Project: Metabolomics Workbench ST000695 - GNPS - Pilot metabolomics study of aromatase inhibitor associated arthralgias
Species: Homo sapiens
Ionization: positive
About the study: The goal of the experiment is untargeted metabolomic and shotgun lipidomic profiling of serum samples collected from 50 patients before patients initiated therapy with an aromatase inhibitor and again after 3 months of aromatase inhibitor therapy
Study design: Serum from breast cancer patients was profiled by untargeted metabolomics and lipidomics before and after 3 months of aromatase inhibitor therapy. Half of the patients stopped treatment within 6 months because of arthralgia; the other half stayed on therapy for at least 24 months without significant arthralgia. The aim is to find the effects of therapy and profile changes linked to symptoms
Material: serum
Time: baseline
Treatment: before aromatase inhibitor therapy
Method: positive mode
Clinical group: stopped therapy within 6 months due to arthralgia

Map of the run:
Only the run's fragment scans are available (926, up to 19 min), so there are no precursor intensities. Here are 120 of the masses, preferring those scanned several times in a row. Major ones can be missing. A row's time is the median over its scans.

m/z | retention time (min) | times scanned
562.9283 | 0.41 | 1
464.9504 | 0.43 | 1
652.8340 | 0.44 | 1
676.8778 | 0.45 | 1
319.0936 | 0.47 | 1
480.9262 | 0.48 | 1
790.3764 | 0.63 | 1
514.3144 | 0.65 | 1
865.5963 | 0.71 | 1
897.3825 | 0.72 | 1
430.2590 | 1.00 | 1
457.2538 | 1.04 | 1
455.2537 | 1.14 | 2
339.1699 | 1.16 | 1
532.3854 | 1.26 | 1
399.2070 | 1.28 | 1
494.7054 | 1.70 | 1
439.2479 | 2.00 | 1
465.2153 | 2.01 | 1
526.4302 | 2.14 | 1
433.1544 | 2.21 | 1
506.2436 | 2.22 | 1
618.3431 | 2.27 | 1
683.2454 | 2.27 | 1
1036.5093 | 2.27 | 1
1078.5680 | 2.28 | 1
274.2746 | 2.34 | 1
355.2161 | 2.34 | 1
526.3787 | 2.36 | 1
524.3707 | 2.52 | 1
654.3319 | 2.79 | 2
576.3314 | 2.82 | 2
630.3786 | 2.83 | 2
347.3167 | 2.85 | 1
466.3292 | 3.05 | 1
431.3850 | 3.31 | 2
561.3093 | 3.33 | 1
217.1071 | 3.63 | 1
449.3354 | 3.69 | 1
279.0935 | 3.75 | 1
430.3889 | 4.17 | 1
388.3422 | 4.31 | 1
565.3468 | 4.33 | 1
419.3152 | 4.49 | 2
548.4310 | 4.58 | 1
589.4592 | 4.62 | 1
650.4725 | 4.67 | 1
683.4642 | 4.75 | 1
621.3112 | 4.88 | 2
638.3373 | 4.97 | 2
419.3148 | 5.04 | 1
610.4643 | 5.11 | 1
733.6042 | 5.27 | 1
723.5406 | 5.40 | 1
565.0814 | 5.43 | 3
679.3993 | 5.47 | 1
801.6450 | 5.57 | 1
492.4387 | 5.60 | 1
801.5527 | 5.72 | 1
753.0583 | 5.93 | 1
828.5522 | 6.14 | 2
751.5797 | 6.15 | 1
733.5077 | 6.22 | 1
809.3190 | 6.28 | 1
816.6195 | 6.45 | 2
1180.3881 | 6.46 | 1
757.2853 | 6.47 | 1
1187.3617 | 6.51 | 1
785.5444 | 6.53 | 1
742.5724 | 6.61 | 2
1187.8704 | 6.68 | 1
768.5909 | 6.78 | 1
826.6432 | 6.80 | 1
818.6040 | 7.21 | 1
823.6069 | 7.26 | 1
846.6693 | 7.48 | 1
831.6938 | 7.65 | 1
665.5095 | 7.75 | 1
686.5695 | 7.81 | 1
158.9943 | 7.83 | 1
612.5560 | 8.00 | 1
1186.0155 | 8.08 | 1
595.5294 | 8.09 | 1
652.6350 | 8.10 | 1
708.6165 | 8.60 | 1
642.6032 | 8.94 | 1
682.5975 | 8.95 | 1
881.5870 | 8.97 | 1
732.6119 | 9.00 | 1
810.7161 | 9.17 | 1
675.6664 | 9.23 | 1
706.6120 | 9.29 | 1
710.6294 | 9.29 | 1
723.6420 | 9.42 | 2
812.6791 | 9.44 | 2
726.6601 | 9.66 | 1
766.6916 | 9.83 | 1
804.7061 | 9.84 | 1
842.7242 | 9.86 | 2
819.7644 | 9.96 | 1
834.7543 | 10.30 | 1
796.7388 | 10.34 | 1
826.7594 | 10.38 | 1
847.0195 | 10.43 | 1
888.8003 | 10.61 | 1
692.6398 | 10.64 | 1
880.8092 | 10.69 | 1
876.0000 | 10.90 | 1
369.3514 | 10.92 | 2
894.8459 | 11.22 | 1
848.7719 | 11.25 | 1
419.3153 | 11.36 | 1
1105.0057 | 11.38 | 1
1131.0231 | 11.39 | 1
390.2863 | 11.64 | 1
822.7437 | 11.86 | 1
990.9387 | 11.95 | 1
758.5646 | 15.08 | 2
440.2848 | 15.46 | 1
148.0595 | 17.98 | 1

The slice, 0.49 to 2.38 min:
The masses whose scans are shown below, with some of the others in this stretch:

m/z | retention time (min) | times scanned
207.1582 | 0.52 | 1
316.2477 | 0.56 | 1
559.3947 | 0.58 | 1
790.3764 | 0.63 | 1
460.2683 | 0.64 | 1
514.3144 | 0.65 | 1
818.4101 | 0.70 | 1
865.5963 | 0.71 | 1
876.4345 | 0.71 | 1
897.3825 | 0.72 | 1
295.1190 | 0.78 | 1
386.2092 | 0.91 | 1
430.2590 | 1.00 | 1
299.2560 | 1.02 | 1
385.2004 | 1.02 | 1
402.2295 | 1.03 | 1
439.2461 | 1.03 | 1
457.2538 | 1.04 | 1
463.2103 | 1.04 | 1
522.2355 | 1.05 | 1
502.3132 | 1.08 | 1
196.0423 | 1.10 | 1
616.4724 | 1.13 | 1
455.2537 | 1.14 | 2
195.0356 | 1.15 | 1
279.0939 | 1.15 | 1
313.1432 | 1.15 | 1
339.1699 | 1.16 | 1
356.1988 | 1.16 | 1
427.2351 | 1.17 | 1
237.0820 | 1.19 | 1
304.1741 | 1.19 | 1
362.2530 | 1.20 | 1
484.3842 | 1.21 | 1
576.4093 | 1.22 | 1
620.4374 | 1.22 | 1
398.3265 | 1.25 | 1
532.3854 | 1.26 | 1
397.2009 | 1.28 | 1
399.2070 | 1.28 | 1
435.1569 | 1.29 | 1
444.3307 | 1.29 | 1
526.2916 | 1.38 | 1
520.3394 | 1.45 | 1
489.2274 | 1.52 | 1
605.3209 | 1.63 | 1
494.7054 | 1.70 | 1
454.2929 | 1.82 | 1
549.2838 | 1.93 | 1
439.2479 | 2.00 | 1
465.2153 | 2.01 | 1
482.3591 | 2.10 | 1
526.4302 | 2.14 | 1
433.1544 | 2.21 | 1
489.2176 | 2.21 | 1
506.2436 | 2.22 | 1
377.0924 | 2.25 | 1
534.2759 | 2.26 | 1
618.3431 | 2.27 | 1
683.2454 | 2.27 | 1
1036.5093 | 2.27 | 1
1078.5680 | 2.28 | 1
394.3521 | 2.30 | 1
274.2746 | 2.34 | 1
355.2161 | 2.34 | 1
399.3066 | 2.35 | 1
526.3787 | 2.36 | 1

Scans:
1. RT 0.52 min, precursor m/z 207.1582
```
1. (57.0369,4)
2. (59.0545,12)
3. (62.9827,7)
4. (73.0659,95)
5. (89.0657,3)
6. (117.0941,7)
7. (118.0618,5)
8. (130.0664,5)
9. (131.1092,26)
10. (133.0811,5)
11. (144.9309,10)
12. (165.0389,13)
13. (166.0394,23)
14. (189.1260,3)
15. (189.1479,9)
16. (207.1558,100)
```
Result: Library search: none. Candidate ion formulas, none certain: C10H23O4+ 0.32. Fragments with one fitting formula: 73.0659 C4H9O+.

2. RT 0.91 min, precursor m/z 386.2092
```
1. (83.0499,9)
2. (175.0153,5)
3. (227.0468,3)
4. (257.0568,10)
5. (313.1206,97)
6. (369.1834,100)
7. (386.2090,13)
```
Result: Best ion formula, uncertain: C19H33NO5P+.
Peak formulas, by exact mass:
m/z 83.0499 C5H7O+
m/z 175.0153 C6H8O4P+
m/z 257.0568 C11H14O5P+
m/z 313.1206 C15H22O5P+ (loss of C4H11N)
m/z 369.1834 C19H30O5P+ (loss of NH3)
m/z 386.2090 precursor

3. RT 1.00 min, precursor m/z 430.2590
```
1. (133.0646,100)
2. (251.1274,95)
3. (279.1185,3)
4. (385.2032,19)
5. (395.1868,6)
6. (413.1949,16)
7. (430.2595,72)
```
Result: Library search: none. Candidate ion formulas, none certain: C25H36NO5+ 0.70. Under C25H36NO5+: assigned product ions: 385.2032 C23H29O5+, 251.1274 C14H19O4+, 133.0646 C9H9O+. Precursor loses C2H7N to 385.2032.

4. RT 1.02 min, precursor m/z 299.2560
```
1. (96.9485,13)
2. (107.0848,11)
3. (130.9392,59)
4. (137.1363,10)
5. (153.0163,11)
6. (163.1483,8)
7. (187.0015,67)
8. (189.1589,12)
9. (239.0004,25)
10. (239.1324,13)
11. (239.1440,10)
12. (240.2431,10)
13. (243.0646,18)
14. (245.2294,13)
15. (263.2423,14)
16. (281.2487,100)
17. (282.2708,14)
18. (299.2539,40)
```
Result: Best ion formula, uncertain: C18H35O3+. Some main peaks are unassigned, so the spectrum may be mixed.

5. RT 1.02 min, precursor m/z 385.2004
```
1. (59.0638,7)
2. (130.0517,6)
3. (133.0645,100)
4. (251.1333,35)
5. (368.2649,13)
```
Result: Ion C23H29O5+, likely [M+H]+ of C23H28O5; structure open. A better scan would help confirm this.
Peak formulas, by exact mass:
m/z 133.0645 C9H9O+

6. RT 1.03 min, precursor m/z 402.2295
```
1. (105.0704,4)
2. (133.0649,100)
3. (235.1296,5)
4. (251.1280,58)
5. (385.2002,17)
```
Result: Appears at about the same time as scan 5, and together they fit one molecule, C23H28O5, as [M+H]+ there and [M+NH4]+ here. That would make the ion C23H32NO5+.
Peak formulas, by exact mass:
m/z 133.0649 C9H9O+
m/z 251.1280 C14H19O4+
m/z 385.2002 C23H29O5+ (loss of NH3)

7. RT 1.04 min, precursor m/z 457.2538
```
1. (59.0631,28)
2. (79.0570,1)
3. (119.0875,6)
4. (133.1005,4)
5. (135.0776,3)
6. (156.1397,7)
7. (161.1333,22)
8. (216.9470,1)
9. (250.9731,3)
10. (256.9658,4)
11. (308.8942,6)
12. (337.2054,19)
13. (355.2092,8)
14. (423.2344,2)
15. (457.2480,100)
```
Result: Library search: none. No formula scored well. Fragments with one fitting formula: 161.1333 C12H17+, 156.1397 C9H18NO+.

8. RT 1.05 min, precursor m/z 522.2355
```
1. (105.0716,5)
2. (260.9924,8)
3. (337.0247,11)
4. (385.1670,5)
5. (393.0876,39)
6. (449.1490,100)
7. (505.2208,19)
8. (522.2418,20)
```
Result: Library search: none. Candidate ion formulas, none certain: C23H40NO10S+ 0.09.

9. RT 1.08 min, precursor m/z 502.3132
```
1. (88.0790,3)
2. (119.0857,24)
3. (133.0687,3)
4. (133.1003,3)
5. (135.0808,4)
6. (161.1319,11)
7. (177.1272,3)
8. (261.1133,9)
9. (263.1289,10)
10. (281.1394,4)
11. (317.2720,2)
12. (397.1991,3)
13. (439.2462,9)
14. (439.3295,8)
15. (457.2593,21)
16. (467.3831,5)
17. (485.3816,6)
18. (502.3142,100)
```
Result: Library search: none. Candidate ion formulas, none certain: C22H49NO9P+ 0.28. Fragments with one fitting formula: 119.0857 C9H11+.

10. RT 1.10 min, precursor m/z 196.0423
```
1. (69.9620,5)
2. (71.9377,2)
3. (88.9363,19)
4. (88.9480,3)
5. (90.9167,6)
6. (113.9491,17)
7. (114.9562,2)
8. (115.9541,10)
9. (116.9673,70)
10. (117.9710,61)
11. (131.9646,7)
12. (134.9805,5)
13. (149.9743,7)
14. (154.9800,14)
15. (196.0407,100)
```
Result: Reads as inorganic or metal-containing ion.

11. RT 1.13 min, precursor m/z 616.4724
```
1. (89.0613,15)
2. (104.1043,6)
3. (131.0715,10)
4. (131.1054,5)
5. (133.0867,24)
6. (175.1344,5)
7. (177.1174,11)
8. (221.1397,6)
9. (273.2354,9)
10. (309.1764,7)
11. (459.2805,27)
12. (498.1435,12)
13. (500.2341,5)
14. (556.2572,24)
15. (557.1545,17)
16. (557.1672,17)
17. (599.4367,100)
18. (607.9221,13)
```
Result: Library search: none. No formula scored well. Fragments with one fitting formula: 133.0867 C6H13O3+, 131.0715 C6H11O3+. Often a marker: 133.0867 (polyethylene glycol unit); isomers are possible.

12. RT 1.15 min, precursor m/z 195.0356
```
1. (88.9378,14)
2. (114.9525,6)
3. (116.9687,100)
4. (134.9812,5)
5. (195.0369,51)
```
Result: Reads as inorganic or metal-containing ion.

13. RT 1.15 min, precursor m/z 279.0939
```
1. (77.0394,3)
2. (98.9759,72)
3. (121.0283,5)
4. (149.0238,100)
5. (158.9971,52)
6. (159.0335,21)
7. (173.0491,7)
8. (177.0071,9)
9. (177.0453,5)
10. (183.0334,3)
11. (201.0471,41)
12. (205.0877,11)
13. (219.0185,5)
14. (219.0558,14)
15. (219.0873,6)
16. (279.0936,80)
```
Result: The ion is C18H16OP+. Some main peaks are unassigned, so the spectrum may be mixed.

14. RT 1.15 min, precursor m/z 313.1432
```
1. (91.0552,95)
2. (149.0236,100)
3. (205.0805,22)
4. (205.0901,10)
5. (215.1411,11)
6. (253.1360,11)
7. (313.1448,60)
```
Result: [M+H]+ of C19H20O4; a weak lead is Benzyl butyl phthalate, CCCCOC(=O)c1ccccc1C(=O)OCc1ccccc1 or something close to it. Class: Benzene and substituted derivatives.
Peak formulas, by exact mass:
m/z 91.0552 C7H7+
m/z 149.0236 C8H5O3+
m/z 313.1448 precursor

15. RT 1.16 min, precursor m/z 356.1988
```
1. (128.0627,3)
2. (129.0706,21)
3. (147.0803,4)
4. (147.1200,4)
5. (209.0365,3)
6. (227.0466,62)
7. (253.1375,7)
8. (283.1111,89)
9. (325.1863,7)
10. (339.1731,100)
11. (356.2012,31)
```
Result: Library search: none. Candidate ion formulas, none certain: C18H31NO4P+ 0.19; C23H27NNaO+ 0.09. Precursor loses NH3 to 339.1731. Fragments with one fitting formula: 129.0706 C10H9+.

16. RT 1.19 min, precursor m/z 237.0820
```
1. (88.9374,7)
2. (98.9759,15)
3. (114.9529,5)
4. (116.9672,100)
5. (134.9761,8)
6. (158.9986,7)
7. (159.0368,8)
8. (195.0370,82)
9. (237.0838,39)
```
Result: Reads as inorganic or metal-containing ion.

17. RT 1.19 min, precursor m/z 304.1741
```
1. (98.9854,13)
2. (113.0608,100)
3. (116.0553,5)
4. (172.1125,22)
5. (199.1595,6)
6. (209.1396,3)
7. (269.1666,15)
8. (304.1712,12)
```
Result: Best ion formula, uncertain: C14H26NO6+.
Peak formulas, by exact mass:
m/z 113.0608 C6H9O2+
m/z 172.1125 C12H14N+

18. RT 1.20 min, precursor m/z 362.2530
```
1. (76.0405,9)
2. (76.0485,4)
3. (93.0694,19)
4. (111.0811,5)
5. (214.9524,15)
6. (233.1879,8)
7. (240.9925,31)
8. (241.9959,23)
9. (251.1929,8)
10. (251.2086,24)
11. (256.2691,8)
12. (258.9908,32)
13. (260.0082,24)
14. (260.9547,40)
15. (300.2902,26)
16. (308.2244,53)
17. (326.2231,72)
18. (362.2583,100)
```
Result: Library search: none. No formula scored well. Fragments with one fitting formula: 111.0811 C7H11O+, 93.0694 C7H9+, 76.0405 C2H6NO2+.

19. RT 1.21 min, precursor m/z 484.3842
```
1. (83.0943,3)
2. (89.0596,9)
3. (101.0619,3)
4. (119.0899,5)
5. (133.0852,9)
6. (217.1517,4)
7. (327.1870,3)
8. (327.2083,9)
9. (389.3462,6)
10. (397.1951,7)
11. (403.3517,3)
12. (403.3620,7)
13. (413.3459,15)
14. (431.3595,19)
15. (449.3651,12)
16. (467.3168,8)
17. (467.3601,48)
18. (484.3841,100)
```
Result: Best ion formula, uncertain: C24H54NO8+. This spectrum alone may not be enough to confirm it.
Peak formulas, by exact mass:
m/z 89.0596 C4H9O2+
m/z 133.0852 C6H13O3+
m/z 467.3601 C24H51O8+ (loss of NH3)
m/z 484.3841 precursor

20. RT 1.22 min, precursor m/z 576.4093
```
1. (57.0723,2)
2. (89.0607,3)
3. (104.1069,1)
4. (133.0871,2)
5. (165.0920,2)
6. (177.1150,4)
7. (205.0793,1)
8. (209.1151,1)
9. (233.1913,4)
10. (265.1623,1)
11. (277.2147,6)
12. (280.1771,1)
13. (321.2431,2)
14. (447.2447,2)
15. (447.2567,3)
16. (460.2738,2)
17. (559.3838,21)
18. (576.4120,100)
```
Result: [M+NH4]+ of C30H54O9, probably Anapoe-X-114, CC(C)(C)CC(C)(C)c1ccc(OCCOCCOCCOCCOCCOCCOCCOCCO)cc1. Class: Benzene and substituted derivatives.
Peak formulas, by exact mass:
m/z 89.0607 C4H9O2+ (piece *CCOCCO)
m/z 133.0871 C6H13O3+ (piece *CCOCCOCCO)
m/z 165.0920 C10H13O2+
m/z 177.1150 C11H15NO+•
m/z 233.1913 C16H25O+ (piece *CCOc1ccc(C(C)(C)CC(C)(C)C)cc1)
m/z 280.1771 C12H26NO6+
m/z 559.3838 C30H55O9+ (loss of NH3)
m/z 576.4120 precursor
Chance of each structure for C30H54O9 [M+NH4]+:
Anapoe-X-114, CC(C)(C)CC(C)(C)c1ccc(OCCOCCOCCOCCOCCOCCOCCOCCO)cc1 0.71
CCCCCCCCc1ccc(OCCOCCOCCOCCOCCOCCOCCOCCO)cc1 0.04
none of these 0.25

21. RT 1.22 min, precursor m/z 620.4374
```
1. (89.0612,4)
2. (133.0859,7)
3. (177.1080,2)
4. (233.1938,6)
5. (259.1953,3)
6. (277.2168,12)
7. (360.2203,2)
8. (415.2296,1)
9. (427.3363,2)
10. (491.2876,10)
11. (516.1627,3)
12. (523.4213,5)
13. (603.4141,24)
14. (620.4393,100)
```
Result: Tentatively Igepal CA, CC(C)(C)CC(C)(C)c1ccc(OCCOCCOCCOCCOCCOCCOCCOCCOCCO)cc1 (C32H58O10, [M+NH4]+). Class: Benzene and substituted derivatives.
Peak formulas, by exact mass:
m/z 133.0859 C6H13O3+
m/z 259.1953 C17H25NO+•
m/z 277.2168 C18H29O2+
m/z 491.2876 C24H43O10+
m/z 523.4213 C28H59O8+ (loss of C4H3NO2)
m/z 603.4141 C32H59O10+ (loss of NH3)
m/z 620.4393 precursor
Chance of each structure for C32H58O10 [M+NH4]+:
Igepal CA, CC(C)(C)CC(C)(C)c1ccc(OCCOCCOCCOCCOCCOCCOCCOCCOCCO)cc1 0.67
CCCCCCCCc1ccc(OCCOCCOCCOCCOCCOCCOCCOCCOCCO)cc1 0.06
none of these 0.27

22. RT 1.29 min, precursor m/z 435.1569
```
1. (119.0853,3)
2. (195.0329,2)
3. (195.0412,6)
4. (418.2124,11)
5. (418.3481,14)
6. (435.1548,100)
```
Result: Best ion formula, uncertain: C24H28KO5+. Another ion of the same compound would help confirm this.

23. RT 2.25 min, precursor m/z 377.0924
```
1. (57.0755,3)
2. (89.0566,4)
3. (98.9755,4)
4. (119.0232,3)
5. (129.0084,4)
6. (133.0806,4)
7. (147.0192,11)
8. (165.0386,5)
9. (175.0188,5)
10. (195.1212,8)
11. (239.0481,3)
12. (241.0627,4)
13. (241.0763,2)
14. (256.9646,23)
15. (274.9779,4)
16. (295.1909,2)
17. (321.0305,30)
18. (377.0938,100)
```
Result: Likely iron adduct ion: FeC17H23NO5+.

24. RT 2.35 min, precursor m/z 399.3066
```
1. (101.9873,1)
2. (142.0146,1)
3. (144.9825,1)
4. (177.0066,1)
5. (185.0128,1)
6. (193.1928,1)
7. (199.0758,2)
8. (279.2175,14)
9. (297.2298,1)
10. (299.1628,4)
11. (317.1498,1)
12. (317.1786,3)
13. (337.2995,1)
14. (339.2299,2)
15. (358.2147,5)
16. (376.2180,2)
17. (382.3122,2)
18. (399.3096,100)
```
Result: The ion is C21H44NaO5+. Another ion of the same compound would help confirm this.

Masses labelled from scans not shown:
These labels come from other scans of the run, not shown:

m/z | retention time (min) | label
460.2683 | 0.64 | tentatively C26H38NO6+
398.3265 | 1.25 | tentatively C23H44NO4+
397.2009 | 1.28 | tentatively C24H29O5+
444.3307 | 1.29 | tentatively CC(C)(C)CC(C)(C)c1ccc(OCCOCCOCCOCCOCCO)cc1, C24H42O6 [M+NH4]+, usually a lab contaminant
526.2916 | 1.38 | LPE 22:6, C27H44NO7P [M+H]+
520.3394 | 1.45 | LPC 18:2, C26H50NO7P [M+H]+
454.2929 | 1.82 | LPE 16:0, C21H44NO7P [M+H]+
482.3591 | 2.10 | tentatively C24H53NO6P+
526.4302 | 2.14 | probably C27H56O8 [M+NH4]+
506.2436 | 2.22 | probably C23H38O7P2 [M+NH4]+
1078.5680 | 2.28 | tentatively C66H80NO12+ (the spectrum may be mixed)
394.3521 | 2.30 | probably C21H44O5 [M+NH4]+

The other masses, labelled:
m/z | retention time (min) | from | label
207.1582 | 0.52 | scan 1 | unlabelled
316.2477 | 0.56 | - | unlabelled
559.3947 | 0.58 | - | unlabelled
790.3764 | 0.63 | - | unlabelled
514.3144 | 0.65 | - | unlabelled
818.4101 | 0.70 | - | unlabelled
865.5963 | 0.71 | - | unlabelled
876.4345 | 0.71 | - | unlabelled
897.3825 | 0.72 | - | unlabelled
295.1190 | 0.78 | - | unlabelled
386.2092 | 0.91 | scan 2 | tentatively C19H33NO5P+
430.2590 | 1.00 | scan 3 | unlabelled
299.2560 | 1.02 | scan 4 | tentatively C18H35O3+ (the spectrum may be mixed)
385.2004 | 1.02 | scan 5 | probably C23H28O5 [M+H]+
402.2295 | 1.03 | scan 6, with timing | probably [M+NH4]+ of the molecule that gives 385.2004 (C23H28O5)
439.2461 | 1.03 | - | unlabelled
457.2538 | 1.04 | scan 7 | unlabelled
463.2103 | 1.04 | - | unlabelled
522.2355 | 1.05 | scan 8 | unlabelled
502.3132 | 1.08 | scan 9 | unlabelled
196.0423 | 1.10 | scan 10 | probably an inorganic or metal-containing ion
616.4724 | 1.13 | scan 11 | unlabelled
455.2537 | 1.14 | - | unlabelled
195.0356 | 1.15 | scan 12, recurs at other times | probably an inorganic or metal-containing ion (perhaps background, or a peak's tail)
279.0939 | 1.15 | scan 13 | probably C18H16OP+ (the spectrum may be mixed)
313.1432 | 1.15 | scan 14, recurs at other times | tentatively Benzyl butyl phthalate or an isomer, C19H20O4 [M+H]+, usually a lab contaminant (perhaps background, or a peak's tail)
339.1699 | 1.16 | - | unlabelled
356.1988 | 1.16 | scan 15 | unlabelled
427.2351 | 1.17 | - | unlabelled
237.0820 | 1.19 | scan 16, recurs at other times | probably an inorganic or metal-containing ion (perhaps background, or a peak's tail)
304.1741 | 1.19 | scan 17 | tentatively C14H26NO6+
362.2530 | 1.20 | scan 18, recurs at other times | unlabelled (perhaps background, or a peak's tail)
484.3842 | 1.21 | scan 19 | tentatively C24H54NO8+
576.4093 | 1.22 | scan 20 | likely Anapoe-X-114, C30H54O9 [M+NH4]+, usually a lab contaminant
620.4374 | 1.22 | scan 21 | tentatively Igepal CA, C32H58O10 [M+NH4]+, usually a lab contaminant
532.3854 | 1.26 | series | probably an ethoxylated polymer, one of a series 44.026 Da apart in neutral mass
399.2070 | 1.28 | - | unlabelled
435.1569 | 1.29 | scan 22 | tentatively C24H28KO5+
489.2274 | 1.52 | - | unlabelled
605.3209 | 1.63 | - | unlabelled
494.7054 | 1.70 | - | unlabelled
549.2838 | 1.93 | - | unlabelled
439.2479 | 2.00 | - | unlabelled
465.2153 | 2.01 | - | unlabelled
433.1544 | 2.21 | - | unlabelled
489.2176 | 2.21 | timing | probably [M+H]+ of the molecule that gives 506.2436 (C23H38O7P2)
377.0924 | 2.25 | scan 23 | probably an iron adduct ion
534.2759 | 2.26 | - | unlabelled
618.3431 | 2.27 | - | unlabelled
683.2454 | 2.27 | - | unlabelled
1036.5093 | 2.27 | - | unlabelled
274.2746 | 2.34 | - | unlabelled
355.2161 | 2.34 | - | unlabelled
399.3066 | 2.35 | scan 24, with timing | probably [M+Na]+ of the molecule that gives 394.3521 (C21H44O5)
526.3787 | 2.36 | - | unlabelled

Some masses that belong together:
- At 1.02 min, 2 masses probably come from one molecule, C23H28O5: 385.2004 [M+H]+ and 402.2295 [M+NH4]+.
- At 2.22 min, 2 masses probably come from one molecule, C23H38O7P2: 506.2436 [M+NH4]+ and 489.2176 [M+H]+.
- At 2.30 min, 2 masses probably come from one molecule, C21H44O5: 394.3521 [M+NH4]+ and 399.3066 [M+Na]+.